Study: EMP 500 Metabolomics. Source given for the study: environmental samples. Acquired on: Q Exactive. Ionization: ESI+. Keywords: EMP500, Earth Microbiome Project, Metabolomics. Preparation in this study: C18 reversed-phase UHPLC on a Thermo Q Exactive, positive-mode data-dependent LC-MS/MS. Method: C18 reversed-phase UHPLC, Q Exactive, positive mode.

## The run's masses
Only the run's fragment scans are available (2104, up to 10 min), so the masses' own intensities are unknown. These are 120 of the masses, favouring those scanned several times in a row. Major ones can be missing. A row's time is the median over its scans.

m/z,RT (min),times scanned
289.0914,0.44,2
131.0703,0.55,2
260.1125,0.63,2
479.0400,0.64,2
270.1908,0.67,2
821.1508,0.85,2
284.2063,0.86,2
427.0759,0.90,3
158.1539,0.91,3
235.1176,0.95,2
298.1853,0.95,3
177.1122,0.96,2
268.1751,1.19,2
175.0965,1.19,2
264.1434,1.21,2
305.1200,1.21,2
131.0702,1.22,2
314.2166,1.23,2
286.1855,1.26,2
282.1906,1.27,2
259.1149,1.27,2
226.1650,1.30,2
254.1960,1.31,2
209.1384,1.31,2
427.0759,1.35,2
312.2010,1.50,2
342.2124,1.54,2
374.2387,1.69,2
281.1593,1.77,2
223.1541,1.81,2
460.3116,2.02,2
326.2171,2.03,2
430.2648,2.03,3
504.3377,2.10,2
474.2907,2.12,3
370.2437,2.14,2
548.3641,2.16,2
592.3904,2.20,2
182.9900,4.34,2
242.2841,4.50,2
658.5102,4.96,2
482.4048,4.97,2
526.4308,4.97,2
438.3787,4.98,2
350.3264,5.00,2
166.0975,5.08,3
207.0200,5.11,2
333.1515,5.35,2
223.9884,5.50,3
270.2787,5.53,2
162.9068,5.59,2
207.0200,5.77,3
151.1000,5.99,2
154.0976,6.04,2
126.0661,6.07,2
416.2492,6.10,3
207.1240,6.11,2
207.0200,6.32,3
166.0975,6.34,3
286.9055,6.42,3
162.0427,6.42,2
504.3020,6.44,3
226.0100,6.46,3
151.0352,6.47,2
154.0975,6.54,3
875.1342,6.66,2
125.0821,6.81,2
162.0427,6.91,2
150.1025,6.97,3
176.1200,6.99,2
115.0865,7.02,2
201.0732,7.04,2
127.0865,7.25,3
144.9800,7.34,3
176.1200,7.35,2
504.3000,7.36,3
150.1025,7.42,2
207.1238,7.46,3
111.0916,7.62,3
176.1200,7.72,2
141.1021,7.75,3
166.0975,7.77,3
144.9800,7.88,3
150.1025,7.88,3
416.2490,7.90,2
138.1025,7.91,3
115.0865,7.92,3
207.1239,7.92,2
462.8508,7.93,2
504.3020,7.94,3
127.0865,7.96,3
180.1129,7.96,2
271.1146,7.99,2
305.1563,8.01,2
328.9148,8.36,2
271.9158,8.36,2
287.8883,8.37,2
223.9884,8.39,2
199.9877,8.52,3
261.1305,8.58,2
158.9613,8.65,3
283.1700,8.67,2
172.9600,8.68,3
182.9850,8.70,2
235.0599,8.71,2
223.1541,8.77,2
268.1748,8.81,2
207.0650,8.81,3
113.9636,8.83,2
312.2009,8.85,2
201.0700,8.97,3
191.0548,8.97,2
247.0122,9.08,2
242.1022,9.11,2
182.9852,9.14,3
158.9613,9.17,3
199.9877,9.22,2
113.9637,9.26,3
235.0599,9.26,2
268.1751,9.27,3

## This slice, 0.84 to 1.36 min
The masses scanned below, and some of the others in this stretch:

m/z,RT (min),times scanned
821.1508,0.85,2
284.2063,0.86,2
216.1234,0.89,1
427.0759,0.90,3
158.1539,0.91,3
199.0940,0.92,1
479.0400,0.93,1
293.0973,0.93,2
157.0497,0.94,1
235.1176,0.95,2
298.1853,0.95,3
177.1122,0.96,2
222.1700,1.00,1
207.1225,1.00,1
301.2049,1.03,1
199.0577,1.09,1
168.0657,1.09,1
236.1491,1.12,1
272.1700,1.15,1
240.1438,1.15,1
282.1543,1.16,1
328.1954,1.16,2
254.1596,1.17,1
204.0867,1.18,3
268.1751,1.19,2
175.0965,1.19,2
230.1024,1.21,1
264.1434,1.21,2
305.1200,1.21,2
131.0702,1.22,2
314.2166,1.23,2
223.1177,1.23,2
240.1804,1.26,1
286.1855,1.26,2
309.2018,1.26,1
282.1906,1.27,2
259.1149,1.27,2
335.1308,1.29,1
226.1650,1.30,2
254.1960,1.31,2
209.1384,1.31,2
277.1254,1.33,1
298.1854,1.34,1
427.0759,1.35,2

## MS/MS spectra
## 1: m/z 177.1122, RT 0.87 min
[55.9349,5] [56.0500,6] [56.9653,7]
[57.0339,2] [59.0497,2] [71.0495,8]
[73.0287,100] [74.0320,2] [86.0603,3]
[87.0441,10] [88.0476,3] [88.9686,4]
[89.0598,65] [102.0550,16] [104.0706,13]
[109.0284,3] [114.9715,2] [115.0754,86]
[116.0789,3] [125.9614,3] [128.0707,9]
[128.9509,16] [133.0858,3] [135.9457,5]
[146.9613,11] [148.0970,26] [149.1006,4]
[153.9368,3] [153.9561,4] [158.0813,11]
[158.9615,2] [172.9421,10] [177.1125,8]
The ion is C8H17O4+.
Peak assignments: 71.0495 C4H7O+; 73.0287 C3H5O2+; 87.0441 C4H7O2+ loss of C4H10O2; 89.0598 C4H9O2+ loss of C4H8O2; 115.0754 C6H11O2+ loss of C2H6O2; 177.1125 C8H17O4+ (precursor)

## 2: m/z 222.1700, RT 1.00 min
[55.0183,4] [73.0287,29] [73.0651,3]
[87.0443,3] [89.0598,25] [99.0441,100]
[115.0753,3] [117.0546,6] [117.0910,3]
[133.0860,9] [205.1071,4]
The ion is C10H24NO4+.
Peak assignments: 55.0183 C3H3O+; 73.0287 C3H5O2+; 89.0598 C4H9O2+; 99.0441 C5H7O2+; 117.0546 C5H9O3+

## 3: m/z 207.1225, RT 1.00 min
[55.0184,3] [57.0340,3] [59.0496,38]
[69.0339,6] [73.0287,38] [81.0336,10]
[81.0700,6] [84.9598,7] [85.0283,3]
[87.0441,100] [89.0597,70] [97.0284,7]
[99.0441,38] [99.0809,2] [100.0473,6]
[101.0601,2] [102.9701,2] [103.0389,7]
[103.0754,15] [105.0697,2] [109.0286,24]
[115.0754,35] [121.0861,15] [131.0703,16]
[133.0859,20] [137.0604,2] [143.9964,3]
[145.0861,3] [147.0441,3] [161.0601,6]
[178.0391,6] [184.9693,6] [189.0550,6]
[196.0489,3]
C9H19O5+; most likely C9H18O5 as [M+H]+. No structure assigned.
Peak assignments: 59.0496 C3H7O+; 69.0339 C4H5O+; 73.0287 C3H5O2+; 81.0336 C5H5O+; 81.0700 C6H9+; 87.0441 C4H7O2+; 89.0597 C4H9O2+; 97.0284 C5H5O2+; 99.0441 C5H7O2+; 103.0389 C4H7O3+; 103.0754 C5H11O2+; 109.0286 C6H5O2+; 115.0754 C6H11O2+ loss of C3H8O3; 121.0861 C5H13O3+ loss of C4H6O2; 131.0703 C6H11O3+ loss of C3H8O2
Possible structures for C9H18O5 [M+H]+ (probability): methyl 3-[2-(2-methoxyethoxy)ethoxy]propanoate, COCCOCCOCCC(=O)OC: 12%; something else: 88%

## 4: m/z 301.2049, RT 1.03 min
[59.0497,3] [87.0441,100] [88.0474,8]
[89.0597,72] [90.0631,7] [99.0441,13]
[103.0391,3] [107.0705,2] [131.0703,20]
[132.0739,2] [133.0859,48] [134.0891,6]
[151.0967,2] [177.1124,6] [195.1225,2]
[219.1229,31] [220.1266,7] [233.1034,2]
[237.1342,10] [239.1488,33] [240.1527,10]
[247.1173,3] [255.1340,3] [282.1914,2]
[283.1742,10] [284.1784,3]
By mass alone: 99.0441 C5H7O2+, 89.0597 C4H9O2+, 87.0441 C4H7O2+. Possible markers: 89.0597 (polyethylene glycol unit).

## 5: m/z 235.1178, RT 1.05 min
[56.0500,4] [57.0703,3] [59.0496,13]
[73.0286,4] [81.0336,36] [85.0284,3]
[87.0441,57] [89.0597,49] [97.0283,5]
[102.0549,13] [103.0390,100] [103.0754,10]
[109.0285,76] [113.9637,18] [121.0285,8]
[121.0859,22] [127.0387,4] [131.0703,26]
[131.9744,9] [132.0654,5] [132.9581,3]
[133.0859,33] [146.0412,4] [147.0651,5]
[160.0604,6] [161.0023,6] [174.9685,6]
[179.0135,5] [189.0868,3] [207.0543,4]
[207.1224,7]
Ion formula probably C10H19O6+.
Peak assignments: 59.0496 C3H7O+; 81.0336 C5H5O+; 87.0441 C4H7O2+; 89.0597 C4H9O2+; 97.0283 C5H5O2+; 103.0390 C4H7O3+; 103.0754 C5H11O2+; 109.0285 C6H5O2+; 121.0285 C7H5O2+; 121.0859 C5H13O3+; 131.0703 C6H11O3+; 147.0651 C6H11O4+ loss of C4H8O2; 207.1224 C9H19O5+ loss of CO
Possible structures (probability): O=C1COCCOCCOCCOCCO1 as [M+H]+ (in silico): 11%; O=C(CO)OCCOCCOCCOCCO as [M+H-H2O]+: 3%; something else: 86%

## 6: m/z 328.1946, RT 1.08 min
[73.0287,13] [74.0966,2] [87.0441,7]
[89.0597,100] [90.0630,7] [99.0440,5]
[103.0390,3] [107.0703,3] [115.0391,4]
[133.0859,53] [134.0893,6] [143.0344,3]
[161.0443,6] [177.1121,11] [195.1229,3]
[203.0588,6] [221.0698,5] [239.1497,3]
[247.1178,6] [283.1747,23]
[M+NH4]+ of C13H26O8, probably O=COCCOCCOCCOCCOCCOCCO. Class: Carboxylic acids and derivatives.
Peak assignments: 73.0287 C3H5O2+; 87.0441 C4H7O2+; 89.0597 C4H9O2+; 99.0440 C5H7O2+; 115.0391 C5H7O3+; 161.0443 C6H9O5+; 177.1121 C8H17O4+; 247.1178 C11H19O6+; 283.1747 C12H27O7+ loss of CH3NO
Possible structures for C13H26O8 [M+NH4]+ (probability): O=COCCOCCOCCOCCOCCOCCO: 74%; something else: 26%

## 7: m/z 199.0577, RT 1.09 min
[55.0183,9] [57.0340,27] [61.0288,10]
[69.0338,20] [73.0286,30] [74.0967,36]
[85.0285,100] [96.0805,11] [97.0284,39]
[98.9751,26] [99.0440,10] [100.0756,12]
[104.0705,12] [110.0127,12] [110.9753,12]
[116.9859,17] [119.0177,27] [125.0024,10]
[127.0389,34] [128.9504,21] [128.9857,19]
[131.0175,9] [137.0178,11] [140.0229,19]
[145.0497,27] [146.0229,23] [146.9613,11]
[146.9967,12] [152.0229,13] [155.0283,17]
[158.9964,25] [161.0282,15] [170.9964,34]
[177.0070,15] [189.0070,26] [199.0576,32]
By mass alone: 145.0497 C6H9O4+, 127.0389 C6H7O3+, 99.0440 C5H7O2+, 85.0285 C4H5O2+, 73.0286 C3H5O2+, 69.0338 C4H5O+, 61.0288 C2H5O2+, 57.0340 C3H5O+, 55.0183 C3H3O+.

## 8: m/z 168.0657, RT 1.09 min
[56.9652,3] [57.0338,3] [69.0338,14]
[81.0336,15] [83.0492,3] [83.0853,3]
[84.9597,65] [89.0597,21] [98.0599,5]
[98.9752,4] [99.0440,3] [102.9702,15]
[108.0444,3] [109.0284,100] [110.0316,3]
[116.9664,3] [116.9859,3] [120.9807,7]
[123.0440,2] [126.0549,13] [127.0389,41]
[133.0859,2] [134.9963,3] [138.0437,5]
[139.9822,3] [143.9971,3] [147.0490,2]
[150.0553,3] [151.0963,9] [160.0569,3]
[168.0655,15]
The ion is C8H10NO3+.
Peak assignments: 69.0338 C4H5O+ loss of C4H5NO2; 81.0336 C5H5O+ loss of C3H5NO2; 98.0599 C5H8NO+ loss of C3H2O2; 109.0284 C6H5O2+ loss of C2H5NO; 126.0549 C6H8NO2+ loss of C2H2O; 127.0389 C6H7O3+ loss of C2H3N; 168.0655 C8H10NO3+ (precursor)

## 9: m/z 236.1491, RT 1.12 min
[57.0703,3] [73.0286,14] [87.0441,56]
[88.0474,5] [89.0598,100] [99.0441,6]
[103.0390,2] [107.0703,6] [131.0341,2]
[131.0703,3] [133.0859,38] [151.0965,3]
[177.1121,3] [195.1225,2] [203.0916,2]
C10H22NO5+; most likely C10H18O5 as [M+NH4]+. No structure assigned.
Peak assignments: 73.0286 C3H5O2+; 87.0441 C4H7O2+; 89.0598 C4H9O2+; 99.0441 C5H7O2+; 107.0703 C4H11O3+
Possible structures for C10H18O5 [M+NH4]+ (probability): 2-[2-[2-(2-ethynoxyethoxy)ethoxy]ethoxy]ethanol, C#COCCOCCOCCOCCO: 35%; 2-methylidene-1,3,6,9,12-pentaoxacyclotetradecane, C=C1OCCOCCOCCOCCO1: 7%; something else: 58%

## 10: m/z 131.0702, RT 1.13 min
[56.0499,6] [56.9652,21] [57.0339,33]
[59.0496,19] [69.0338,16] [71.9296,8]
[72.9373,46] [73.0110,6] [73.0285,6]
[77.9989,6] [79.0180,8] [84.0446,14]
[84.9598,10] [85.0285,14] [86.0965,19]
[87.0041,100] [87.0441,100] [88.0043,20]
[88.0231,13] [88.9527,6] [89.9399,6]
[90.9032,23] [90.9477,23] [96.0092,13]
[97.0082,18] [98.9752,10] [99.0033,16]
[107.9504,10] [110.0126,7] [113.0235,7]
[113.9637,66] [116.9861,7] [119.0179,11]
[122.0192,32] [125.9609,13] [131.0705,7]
Precursor loses C2H6O to 85.0285. By mass alone: 87.0441 C4H7O2+, 85.0285 C4H5O2+, 84.0446 C4H6NO+, 73.0285 C3H5O2+, 69.0338 C4H5O+, 59.0496 C3H7O+, 57.0339 C3H5O+, 56.0499 C3H6N+.

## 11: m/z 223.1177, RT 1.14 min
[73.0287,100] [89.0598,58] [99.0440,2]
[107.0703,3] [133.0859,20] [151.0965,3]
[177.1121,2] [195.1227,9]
The ion is C9H19O6+. Class: Carboxylic acids and derivatives.
Peak assignments: 73.0287 C3H5O2+; 89.0598 C4H9O2+; 195.1227 C8H19O5+ loss of CO

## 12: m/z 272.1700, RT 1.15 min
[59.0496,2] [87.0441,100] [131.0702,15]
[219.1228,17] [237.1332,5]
C10H26NO7+; most likely C10H22O7 as [M+NH4]+. No structure assigned.
Peak assignments: 87.0441 C4H7O2+; 131.0702 C6H11O3+; 219.1228 C10H19O5+ loss of 2 H2O + NH3; 237.1332 C10H21O6+ loss of H2O + NH3

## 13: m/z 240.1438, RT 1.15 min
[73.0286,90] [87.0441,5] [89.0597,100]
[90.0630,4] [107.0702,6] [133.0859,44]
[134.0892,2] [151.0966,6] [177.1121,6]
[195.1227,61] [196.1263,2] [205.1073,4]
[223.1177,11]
The ion is C9H22NO6+. Class: Carboxylic acids and derivatives.
Peak assignments: 73.0286 C3H5O2+; 87.0441 C4H7O2+; 89.0597 C4H9O2+; 107.0702 C4H11O3+; 151.0966 C6H15O4+ loss of C3H7NO2; 177.1121 C8H17O4+ loss of CH5NO2; 195.1227 C8H19O5+ loss of CH3NO; 223.1177 C9H19O6+ loss of NH3

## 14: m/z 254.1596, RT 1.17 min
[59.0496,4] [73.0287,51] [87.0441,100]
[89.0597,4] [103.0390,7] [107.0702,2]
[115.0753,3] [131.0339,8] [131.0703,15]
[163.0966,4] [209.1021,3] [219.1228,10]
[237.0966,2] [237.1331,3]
C10H24NO6+; most likely C10H20O6 as [M+NH4]+. No structure assigned.
Peak assignments: 73.0287 C3H5O2+; 87.0441 C4H7O2+; 89.0597 C4H9O2+; 103.0390 C4H7O3+; 131.0339 C5H7O4+; 131.0703 C6H11O3+; 219.1228 C10H19O5+ loss of H2O + NH3
Possible structures for C10H20O6 [M+NH4]+ (probability): O=CCOCCOCCOCCOCCO: 7%; 2-[2-[2-(2-hydroxyethoxy)ethoxy]ethoxy]ethyl acetate, CC(=O)OCCOCCOCCOCCO (in silico): 3%; something else: 90%

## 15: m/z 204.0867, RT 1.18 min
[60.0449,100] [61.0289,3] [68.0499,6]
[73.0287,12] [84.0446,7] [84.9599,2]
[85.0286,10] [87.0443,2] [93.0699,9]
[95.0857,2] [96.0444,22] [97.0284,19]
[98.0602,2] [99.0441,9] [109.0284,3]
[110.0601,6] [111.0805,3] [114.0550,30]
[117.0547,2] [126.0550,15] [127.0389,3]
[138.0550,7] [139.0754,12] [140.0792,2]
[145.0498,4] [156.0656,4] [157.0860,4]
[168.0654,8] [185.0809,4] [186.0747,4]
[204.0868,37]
The ion is C8H14NO5+. Class: Organooxygen compounds.
Peak assignments: 60.0449 C2H6NO+; 68.0499 C4H6N+; 73.0287 C3H5O2+; 84.0446 C4H6NO+; 85.0286 C4H5O2+; 93.0699 C7H9+; 96.0444 C5H6NO+; 97.0284 C5H5O2+; 99.0441 C5H7O2+; 110.0601 C6H8NO+ loss of C2H6O4; 114.0550 C5H8NO2+ loss of C3H6O3; 126.0550 C6H8NO2+ loss of C2H6O3; 138.0550 C7H8NO2+; 168.0654 C8H10NO3+ loss of 2 H2O; 204.0868 C8H14NO5+ (precursor)

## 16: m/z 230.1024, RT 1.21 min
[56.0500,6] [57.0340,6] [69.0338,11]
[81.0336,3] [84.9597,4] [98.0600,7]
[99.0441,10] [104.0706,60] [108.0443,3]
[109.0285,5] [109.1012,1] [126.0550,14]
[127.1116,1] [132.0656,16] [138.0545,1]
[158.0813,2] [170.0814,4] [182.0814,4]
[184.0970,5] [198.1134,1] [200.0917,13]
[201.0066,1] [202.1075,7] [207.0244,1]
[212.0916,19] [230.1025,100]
The ion is C10H16NO5+.
Peak assignments: 56.0500 C3H6N+; 57.0340 C3H5O+; 69.0338 C4H5O+; 81.0336 C5H5O+; 98.0600 C5H8NO+; 99.0441 C5H7O2+; 104.0706 C4H10NO2+; 108.0443 C6H6NO+; 109.0285 C6H5O2+; 126.0550 C6H8NO2+; 132.0656 C5H10NO3+ loss of C5H6O2; 170.0814 C8H12NO3+ loss of C2H4O2; 182.0814 C9H12NO3+ loss of CH4O2; 184.0970 C9H14NO3+ loss of CH2O2; 200.0917 C9H14NO4+ loss of CH2O; 202.1075 C9H16NO4+ loss of CO; 212.0916 C10H14NO4+ loss of H2O; 230.1025 C10H16NO5+ (precursor)

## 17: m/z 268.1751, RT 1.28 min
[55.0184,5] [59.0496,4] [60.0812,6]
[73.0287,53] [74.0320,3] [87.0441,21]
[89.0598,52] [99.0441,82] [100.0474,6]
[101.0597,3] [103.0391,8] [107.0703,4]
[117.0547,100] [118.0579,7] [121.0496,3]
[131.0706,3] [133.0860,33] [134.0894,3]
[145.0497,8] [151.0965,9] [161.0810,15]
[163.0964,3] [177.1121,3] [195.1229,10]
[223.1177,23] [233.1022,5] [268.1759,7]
C11H26NO6+; most likely C11H22O6 as [M+NH4]+. No structure assigned.
Peak assignments: 55.0184 C3H3O+; 73.0287 C3H5O2+; 87.0441 C4H7O2+; 89.0598 C4H9O2+; 99.0441 C5H7O2+; 103.0391 C4H7O3+; 117.0547 C5H9O3+; 145.0497 C6H9O4+; 151.0965 C6H15O4+; 195.1229 C8H19O5+ loss of C3H7NO; 223.1177 C9H19O6+ loss of C2H7N; 268.1759 C11H26NO6+ (precursor)
Possible structures for C11H22O6 [M+NH4]+ (probability): ethyl 3-[2-[2-(2-hydroxyethoxy)ethoxy]ethoxy]propanoate, CCOC(=O)CCOCCOCCOCCO: 10%; something else: 90%

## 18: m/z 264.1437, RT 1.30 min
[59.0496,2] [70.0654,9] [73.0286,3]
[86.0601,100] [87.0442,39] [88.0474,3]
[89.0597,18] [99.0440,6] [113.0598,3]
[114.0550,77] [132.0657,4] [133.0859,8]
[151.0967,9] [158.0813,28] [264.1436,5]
C11H22NO6+; most likely C11H21NO6 as [M+H]+. No structure assigned.
Peak assignments: 70.0654 C4H8N+; 86.0601 C4H8NO+; 87.0442 C4H7O2+; 89.0597 C4H9O2+; 99.0440 C5H7O2+; 114.0550 C5H8NO2+; 132.0657 C5H10NO3+; 151.0967 C6H15O4+; 158.0813 C7H12NO3+; 264.1436 C11H22NO6+ (precursor)

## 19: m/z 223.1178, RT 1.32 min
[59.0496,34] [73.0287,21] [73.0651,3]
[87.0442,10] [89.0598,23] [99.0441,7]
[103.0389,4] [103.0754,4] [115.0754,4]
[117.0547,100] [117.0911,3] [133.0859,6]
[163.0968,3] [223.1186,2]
The ion is C9H19O6+. May be an in-source fragment.
Peak assignments: 59.0496 C3H7O+; 73.0287 C3H5O2+; 87.0442 C4H7O2+; 89.0598 C4H9O2+; 99.0441 C5H7O2+; 103.0754 C5H11O2+; 117.0547 C5H9O3+; 223.1186 C9H19O6+ (precursor)

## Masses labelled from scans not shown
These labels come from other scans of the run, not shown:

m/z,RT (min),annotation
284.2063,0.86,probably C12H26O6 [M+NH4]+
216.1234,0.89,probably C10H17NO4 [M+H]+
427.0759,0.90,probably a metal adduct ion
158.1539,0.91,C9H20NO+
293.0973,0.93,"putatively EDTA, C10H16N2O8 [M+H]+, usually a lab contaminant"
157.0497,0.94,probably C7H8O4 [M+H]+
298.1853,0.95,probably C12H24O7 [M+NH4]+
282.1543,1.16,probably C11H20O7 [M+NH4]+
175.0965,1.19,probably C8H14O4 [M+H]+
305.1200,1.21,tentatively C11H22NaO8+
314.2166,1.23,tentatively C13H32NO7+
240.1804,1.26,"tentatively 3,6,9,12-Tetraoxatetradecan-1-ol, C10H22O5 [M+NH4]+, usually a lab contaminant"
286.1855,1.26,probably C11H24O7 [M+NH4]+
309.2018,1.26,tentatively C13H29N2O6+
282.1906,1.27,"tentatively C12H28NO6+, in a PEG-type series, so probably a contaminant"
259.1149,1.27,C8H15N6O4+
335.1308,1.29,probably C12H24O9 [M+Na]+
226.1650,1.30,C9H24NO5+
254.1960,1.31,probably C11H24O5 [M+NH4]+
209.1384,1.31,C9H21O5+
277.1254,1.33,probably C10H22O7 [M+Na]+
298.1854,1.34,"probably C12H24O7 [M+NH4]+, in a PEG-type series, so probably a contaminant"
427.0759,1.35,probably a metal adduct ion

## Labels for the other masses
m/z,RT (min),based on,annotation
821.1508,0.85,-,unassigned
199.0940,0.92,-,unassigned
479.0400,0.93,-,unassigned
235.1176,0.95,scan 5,tentatively C10H19O6+
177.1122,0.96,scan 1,C8H17O4+
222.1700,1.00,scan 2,C10H24NO4+
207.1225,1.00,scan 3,probably C9H18O5 [M+H]+
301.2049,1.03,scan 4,unassigned
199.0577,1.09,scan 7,unassigned
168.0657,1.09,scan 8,C8H10NO3+
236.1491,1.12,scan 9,probably C10H18O5 [M+NH4]+
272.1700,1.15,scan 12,probably C10H22O7 [M+NH4]+
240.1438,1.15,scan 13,C9H22NO6+
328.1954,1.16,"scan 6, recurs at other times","likely O=COCCOCCOCCOCCOCCOCCO, C13H26O8 [M+NH4]+, usually a lab contaminant (perhaps background, or a peak's tail)"
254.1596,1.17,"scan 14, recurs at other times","probably C10H20O6 [M+NH4]+ (perhaps background, or a peak's tail)"
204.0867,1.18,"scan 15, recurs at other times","C8H14NO5+ (perhaps background, or a peak's tail)"
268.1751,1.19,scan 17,"probably C11H22O6 [M+NH4]+, in a PEG-type series, so probably a contaminant"
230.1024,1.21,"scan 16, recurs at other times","C10H16NO5+ (perhaps background, or a peak's tail)"
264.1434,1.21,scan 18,probably C11H21NO6 [M+H]+
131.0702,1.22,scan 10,unassigned
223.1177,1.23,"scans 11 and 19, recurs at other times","C9H19O6+ (perhaps background, or a peak's tail)"